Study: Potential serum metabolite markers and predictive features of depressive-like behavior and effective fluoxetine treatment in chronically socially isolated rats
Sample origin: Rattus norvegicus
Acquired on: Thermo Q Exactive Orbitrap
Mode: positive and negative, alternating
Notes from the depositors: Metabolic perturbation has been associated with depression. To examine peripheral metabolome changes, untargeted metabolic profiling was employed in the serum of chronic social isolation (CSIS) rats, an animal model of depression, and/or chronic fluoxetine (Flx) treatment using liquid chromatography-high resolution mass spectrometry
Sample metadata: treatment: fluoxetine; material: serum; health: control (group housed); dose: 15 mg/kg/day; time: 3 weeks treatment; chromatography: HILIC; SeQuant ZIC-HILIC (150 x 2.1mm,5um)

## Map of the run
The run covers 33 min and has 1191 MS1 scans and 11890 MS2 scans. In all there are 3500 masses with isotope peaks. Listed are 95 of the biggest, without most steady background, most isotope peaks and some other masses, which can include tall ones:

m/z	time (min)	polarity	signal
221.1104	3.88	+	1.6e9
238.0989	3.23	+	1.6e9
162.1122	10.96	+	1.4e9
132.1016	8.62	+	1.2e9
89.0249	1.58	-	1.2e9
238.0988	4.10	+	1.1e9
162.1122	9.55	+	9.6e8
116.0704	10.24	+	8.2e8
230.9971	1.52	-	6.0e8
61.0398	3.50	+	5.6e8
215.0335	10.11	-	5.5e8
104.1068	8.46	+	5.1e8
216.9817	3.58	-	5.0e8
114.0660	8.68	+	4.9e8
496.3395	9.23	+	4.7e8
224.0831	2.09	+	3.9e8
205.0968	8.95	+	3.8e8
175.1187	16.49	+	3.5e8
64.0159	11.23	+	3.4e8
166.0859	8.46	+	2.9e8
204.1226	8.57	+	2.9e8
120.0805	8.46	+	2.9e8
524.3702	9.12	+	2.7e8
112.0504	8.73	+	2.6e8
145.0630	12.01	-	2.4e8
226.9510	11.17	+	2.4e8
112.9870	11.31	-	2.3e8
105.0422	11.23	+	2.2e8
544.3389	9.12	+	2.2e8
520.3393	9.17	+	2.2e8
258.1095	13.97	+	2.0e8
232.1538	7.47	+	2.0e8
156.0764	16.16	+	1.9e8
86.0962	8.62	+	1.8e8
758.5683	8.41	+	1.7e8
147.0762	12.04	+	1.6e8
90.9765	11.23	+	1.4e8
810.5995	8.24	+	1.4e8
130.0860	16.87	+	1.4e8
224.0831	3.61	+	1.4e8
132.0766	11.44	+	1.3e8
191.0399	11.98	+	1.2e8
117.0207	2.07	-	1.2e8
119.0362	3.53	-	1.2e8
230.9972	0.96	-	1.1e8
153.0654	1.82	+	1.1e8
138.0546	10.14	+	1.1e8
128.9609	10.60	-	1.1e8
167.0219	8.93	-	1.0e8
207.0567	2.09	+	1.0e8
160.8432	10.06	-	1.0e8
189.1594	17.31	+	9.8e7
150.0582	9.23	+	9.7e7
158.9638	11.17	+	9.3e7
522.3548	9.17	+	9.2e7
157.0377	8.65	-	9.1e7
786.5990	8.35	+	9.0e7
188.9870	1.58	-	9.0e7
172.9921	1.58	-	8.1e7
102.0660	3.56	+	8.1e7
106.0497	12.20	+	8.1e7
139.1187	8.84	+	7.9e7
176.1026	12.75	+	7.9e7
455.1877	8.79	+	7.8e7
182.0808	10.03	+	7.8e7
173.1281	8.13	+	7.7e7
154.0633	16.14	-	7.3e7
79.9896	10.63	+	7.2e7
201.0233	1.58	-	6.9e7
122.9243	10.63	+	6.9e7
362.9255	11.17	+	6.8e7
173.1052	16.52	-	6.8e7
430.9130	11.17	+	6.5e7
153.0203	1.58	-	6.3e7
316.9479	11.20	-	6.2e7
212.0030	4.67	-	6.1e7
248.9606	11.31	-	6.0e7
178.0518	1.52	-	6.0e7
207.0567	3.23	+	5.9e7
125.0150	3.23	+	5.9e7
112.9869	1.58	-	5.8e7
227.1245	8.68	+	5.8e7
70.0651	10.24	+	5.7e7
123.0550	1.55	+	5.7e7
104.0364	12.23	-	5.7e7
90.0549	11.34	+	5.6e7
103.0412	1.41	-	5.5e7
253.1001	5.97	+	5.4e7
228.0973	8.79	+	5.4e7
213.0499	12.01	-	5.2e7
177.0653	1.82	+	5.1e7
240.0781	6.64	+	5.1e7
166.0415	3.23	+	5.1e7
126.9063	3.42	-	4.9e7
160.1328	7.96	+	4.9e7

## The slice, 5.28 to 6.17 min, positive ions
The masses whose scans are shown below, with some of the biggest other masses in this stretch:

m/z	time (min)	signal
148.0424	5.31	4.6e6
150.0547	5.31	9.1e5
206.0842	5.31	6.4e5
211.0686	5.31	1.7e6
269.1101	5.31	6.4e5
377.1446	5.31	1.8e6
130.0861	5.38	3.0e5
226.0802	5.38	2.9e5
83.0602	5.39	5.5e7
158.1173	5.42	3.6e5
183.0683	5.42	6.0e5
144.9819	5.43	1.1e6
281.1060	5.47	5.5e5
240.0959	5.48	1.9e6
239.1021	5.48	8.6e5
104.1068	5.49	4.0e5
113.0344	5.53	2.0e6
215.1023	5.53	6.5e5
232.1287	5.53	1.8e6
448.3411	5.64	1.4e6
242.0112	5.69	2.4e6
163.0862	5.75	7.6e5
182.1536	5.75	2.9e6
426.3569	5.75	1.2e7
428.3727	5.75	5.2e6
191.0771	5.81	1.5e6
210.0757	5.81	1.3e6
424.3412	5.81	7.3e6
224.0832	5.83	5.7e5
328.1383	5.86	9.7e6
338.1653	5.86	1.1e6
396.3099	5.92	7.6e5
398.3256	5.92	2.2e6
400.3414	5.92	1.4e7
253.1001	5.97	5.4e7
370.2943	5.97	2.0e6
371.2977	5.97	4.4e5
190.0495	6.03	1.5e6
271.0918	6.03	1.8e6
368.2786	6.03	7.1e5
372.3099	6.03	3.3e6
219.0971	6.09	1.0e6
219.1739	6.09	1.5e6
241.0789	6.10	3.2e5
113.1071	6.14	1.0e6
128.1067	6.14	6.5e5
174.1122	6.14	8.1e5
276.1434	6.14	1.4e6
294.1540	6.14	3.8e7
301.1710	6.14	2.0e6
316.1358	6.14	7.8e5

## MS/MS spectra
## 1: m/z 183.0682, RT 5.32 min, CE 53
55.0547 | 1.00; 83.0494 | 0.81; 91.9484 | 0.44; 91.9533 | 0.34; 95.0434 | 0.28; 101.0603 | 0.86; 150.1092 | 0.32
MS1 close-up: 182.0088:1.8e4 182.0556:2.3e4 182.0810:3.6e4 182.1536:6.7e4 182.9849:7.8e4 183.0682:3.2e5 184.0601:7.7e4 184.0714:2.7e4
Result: Best ion formula, uncertain: C6H15O4S+.
Assigned peaks:
- 55.0547 C4H7+
- 83.0494 C5H7O+
- 101.0603 C5H9O2+

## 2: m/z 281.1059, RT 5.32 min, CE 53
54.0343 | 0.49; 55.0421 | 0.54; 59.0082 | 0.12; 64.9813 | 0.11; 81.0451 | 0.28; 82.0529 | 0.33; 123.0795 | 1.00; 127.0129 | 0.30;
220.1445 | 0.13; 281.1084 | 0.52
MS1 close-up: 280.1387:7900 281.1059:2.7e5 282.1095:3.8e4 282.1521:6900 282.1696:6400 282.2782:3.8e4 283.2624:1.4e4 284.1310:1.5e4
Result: Likely formula C12H16N4O2S ([M+H]+, ion C12H17N4O2S+).
Assigned peaks:
- 54.0343 C3H4N+
- 81.0451 C4H5N2+
- 123.0795 C6H9N3+•
- 281.1084 C12H17N4O2S+ precursor
Candidates for C12H16N4O2S [M+H]+, with the chance of each:
- Cc1ncc(Cn2c(C)c(CCO)sc2=O)c(N)n1: 0.50
- not listed: 0.50

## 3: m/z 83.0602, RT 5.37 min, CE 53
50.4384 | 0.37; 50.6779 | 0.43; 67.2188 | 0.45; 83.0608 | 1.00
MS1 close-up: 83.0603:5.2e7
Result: The ion is C4H7N2+. This scan alone may not settle the call. Some main peaks are unassigned, so the spectrum may be mixed.

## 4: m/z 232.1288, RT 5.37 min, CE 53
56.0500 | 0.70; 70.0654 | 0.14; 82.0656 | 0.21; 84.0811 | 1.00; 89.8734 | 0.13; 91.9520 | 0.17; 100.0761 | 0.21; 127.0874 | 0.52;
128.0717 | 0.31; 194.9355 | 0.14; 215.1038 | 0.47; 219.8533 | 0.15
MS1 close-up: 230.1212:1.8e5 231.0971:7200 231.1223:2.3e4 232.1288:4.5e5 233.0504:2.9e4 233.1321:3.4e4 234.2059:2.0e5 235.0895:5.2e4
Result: Likely formula C9H17N3O4 ([M+H]+, ion C9H18N3O4+). Class: Carboxylic acids and derivatives.
Assigned peaks:
- 56.0500 C3H6N+
- 70.0654 C4H8N+
- 82.0656 C5H8N+
- 84.0811 C5H10N+
- 100.0761 C5H10NO+
- 127.0874 C6H11N2O+
- 128.0717 C6H10NO2+
- 215.1038 C9H15N2O4+ loss of NH3
Candidates for C9H17N3O4 [M+H]+, with the chance of each:
- N-acetylhomocitrulline, CC(=O)NC(CCCCNC(N)=O)C(=O)O: 0.48
- not listed: 0.52

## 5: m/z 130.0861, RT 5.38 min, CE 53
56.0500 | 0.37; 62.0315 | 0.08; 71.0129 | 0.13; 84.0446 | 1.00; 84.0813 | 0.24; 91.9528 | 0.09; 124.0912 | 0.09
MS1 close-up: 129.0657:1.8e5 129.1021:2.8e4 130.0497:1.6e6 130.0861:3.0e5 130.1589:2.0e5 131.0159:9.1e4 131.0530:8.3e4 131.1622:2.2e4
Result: Tentatively Pipecolic acid, O=C(O)C1CCCCN1 (C6H11NO2, [M+H]+). Class: Carboxylic acids and derivatives. The spectrum may be mixed.
Assigned peaks:
- 56.0500 C3H6N+ loss of C3H6O2
- 71.0129 C3H3O2+ loss of C3H9N
- 84.0446 C4H6NO+ loss of C2H6O
- 84.0813 C5H10N+ loss of CH2O2
Candidates for C6H11NO2 [M+H]+, with the chance of each:
- Pipecolic acid, O=C(O)C1CCCCN1: 0.63
- not listed: 0.37

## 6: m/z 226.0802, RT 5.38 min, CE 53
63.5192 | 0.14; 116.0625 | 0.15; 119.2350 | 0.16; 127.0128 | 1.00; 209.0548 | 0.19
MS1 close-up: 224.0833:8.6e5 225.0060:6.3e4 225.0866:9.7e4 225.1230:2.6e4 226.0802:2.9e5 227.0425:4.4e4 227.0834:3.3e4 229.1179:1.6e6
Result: The ion is C12H15ClNO+. The selected precursor is its M+2 isotope peak.

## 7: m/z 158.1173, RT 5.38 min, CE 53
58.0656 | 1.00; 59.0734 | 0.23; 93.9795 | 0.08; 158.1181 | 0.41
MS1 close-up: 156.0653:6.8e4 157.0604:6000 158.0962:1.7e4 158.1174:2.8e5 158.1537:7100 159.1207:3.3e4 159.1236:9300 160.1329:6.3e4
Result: The ion is C8H16NO2+.
Assigned peaks:
- 58.0656 C3H8N+
- 158.1181 C8H16NO2+ precursor

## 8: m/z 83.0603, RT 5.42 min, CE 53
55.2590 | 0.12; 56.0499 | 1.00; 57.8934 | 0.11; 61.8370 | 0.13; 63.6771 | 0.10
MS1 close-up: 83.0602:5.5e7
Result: The ion is C4H7N2+. This scan alone may not settle the call.
Assigned peaks:
- 56.0499 C3H6N+ loss of HCN
Candidates for C4H6N2 [M+H]+, with the chance of each:
- Fomepizole, Cc1cn[nH]c1: 0.19
- 1-Methylimidazole, Cn1ccnc1: 0.05
- not listed: 0.76

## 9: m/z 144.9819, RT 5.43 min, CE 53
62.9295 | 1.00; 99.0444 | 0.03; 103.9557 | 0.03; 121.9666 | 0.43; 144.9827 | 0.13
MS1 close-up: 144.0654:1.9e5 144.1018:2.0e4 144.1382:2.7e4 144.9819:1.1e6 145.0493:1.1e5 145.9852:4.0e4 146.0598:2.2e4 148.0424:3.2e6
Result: Likely inorganic or metal-containing ion.

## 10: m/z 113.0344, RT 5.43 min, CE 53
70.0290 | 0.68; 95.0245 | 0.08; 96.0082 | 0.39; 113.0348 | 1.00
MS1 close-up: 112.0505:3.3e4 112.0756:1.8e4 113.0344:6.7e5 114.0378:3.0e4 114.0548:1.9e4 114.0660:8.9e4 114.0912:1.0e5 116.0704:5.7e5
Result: Tentatively Uracil, O=c1cc[nH]c(=O)[nH]1 (C4H4N2O2, [M+H]+). Class: Diazines.
Assigned peaks:
- 70.0290 C3H4NO+ loss of HNCO
- 95.0245 C4H3N2O+ loss of H2O
- 96.0082 C4H2NO2+ loss of NH3
- 113.0348 C4H5N2O2+ precursor
Candidates for C4H4N2O2 [M+H]+, with the chance of each:
- Uracil, O=c1cc[nH]c(=O)[nH]1: 0.52
- not listed: 0.48

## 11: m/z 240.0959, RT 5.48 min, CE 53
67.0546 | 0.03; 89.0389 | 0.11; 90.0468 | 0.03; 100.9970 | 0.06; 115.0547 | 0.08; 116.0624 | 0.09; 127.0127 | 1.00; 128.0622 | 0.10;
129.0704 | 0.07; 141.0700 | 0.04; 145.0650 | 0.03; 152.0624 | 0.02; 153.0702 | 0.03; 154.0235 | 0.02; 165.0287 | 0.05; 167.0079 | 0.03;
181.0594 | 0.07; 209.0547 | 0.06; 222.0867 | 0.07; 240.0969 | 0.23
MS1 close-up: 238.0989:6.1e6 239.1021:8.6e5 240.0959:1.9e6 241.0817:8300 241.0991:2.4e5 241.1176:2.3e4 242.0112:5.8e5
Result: The ion is C13H17ClNO+. The selected precursor is its M+2 isotope peak.

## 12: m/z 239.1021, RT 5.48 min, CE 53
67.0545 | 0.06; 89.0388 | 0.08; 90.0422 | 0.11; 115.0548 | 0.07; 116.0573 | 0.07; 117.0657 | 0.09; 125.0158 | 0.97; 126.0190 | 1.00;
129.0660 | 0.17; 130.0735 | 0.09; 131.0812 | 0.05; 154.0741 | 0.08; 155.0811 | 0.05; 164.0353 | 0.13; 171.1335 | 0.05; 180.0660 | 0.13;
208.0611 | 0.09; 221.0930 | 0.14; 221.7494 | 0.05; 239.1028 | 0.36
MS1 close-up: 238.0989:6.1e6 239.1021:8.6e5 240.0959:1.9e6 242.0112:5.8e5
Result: The ion is C13H17ClNO+. The selected precursor is its M+1 isotope peak.

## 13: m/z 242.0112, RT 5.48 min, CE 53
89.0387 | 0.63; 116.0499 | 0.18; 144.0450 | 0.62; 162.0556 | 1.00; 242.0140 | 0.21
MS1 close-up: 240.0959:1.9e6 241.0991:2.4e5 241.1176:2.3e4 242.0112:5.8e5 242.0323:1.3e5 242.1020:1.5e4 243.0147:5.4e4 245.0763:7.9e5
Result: Likely formula C9H7NO5S ([M+H]+, ion C9H8NO5S+).
Assigned peaks:
- 89.0387 C7H5+
- 116.0499 C8H6N+
- 144.0450 C9H6NO+ loss of H2O4S
- 162.0556 C9H8NO2+ loss of SO3
- 242.0140 C9H8NO5S+ precursor
Candidates for C9H7NO5S [M+H]+, with the chance of each:
- 2,8-Quinolinediol 2-sulfate, O=S(=O)(O)Oc1ccc2cccc(O)c2n1: 0.07
- O=S(=O)(O)Oc1cc(O)c2ccccc2n1 (in silico): 0.04
- not listed: 0.89

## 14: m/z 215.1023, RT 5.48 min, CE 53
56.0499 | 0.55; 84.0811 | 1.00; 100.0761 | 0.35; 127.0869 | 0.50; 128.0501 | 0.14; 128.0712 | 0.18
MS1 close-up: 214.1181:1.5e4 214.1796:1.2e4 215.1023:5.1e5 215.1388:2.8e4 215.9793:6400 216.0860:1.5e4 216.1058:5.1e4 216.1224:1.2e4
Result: Elutes with scan 4, and the two masses fit one molecule, C9H17N3O4, as [M+H]+ there and [M+H-NH3]+ here. That would make the ion C9H15N2O4+.
Assigned peaks:
- 56.0499 C3H6N+
- 84.0811 C5H10N+
- 100.0761 C5H10NO+
- 127.0869 C6H11N2O+ loss of C3H4O3
- 128.0712 C6H10NO2+ loss of C3H5NO2

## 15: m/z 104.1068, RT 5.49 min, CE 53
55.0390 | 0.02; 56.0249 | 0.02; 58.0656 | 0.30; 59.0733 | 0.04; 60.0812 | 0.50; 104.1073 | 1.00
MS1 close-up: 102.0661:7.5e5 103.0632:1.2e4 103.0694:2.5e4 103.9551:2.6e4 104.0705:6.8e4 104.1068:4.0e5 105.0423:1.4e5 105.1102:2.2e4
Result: Tentatively Choline, C[N+](C)(C)CCO or a related isomer (C5H14NO, [M]+). Class: Organonitrogen compounds.
Assigned peaks:
- 58.0656 C3H8N+ loss of C2H6O
- 60.0812 C3H10N+ loss of C2H4O
- 104.1073 C5H14NO+ precursor
Candidates for C5H14NO [M]+, with the chance of each:
- Choline, C[N+](C)(C)CCO: 0.47
- not listed: 0.53

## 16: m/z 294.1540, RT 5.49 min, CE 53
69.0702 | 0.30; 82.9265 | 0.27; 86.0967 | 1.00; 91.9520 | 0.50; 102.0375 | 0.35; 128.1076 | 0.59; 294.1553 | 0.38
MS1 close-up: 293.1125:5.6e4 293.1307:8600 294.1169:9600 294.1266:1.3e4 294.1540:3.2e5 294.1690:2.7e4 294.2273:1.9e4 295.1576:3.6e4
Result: Best ion formula, uncertain: C12H24NO7+. This scan alone may not settle the call.
Assigned peaks:
- 69.0702 C5H9+
- 86.0967 C5H12N+
- 128.1076 C7H14NO+
- 294.1553 C12H24NO7+ precursor

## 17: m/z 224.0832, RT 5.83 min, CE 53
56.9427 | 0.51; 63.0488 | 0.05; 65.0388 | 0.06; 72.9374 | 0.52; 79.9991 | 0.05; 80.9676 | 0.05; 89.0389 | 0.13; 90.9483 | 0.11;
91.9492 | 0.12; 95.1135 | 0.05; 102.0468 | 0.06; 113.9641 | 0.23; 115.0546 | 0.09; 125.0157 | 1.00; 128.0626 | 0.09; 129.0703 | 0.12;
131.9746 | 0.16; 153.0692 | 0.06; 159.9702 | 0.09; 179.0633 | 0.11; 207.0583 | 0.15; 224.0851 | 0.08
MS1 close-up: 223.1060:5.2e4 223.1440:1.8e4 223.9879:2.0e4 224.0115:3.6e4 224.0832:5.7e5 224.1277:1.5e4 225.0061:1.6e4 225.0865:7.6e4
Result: The ion is C12H15ClNO+. Some main peaks are unassigned, so the spectrum may be mixed.

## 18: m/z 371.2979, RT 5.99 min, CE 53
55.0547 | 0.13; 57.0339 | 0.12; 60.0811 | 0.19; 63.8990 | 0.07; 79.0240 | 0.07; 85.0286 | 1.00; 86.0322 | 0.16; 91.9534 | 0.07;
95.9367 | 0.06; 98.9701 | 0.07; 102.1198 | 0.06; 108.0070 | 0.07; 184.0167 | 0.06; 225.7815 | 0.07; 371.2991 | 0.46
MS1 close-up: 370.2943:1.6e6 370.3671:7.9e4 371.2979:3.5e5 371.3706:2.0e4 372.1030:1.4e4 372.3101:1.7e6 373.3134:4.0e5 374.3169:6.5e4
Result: Probably CAR 14:1, C21H40NO4, as [M]+. The selected precursor is its M+1 isotope peak.

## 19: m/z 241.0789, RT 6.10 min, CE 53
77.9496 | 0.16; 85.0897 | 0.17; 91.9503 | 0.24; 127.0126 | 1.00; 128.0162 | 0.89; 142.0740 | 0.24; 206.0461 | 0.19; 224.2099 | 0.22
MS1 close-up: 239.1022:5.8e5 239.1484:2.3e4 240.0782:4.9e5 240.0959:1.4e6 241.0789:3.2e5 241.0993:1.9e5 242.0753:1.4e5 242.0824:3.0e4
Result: The ion is C8H14N2NaO5+. This ion alone may not settle the call.

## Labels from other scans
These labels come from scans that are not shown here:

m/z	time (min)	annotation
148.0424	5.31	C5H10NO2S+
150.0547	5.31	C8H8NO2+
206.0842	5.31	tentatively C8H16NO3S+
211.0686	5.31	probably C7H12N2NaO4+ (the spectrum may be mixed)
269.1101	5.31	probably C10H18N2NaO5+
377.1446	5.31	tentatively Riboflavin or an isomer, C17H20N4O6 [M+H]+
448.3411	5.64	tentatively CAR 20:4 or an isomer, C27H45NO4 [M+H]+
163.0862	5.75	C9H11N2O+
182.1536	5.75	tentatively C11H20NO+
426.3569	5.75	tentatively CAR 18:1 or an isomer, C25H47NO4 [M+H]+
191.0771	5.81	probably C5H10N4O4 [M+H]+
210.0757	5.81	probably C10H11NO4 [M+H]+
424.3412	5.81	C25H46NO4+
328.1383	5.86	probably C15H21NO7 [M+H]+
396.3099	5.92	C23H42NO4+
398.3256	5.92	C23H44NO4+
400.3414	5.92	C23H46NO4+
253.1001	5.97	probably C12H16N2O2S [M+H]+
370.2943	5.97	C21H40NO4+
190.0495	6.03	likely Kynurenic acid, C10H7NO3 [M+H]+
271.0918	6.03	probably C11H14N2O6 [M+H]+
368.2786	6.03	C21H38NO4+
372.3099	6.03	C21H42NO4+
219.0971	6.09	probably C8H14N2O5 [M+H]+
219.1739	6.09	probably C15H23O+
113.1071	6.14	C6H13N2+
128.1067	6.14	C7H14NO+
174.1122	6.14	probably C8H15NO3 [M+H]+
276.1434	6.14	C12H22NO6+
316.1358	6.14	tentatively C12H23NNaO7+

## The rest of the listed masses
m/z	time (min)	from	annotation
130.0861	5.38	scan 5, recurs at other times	tentatively Pipecolic acid, C6H11NO2 [M+H]+ (the spectrum may be mixed) (perhaps background, or a peak's tail)
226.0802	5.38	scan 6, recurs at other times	perhaps an isotope peak of C12H15ClNO+ (perhaps background, or a peak's tail)
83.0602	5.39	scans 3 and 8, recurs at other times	probably C4H7N2+ (the spectrum may be mixed) (perhaps background, or a peak's tail)
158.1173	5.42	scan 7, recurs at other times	C8H16NO2+ (perhaps background, or a peak's tail)
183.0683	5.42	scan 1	tentatively C6H15O4S+
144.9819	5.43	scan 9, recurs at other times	probably an inorganic or metal-containing ion (perhaps background, or a peak's tail)
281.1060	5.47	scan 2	probably C12H16N4O2S [M+H]+
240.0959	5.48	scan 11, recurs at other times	perhaps an isotope peak of C13H17ClNO+ (perhaps background, or a peak's tail)
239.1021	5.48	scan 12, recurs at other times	perhaps an isotope peak of C13H17ClNO+ (perhaps background, or a peak's tail)
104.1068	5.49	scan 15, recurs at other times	tentatively Choline or an isomer, C5H14NO [M]+ (perhaps background, or a peak's tail)
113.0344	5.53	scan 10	tentatively Uracil, C4H4N2O2 [M+H]+
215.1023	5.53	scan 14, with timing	probably [M+H-NH3]+ of the molecule that gives 232.1287 (C9H17N3O4)
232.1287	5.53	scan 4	probably C9H17N3O4 [M+H]+
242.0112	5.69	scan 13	probably C9H7NO5S [M+H]+
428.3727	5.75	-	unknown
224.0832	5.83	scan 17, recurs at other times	probably C12H15ClNO+ (the spectrum may be mixed) (perhaps background, or a peak's tail)
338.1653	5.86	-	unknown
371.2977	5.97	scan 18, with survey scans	probably an isotope peak of 370.2943
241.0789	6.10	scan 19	probably C8H14N2NaO5+
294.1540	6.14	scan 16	tentatively C12H24NO7+
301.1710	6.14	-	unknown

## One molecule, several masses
- At 5.53 min, 2 masses probably come from one molecule, C9H17N3O4: 232.1287 [M+H]+ and 215.1023 [M+H-NH3]+.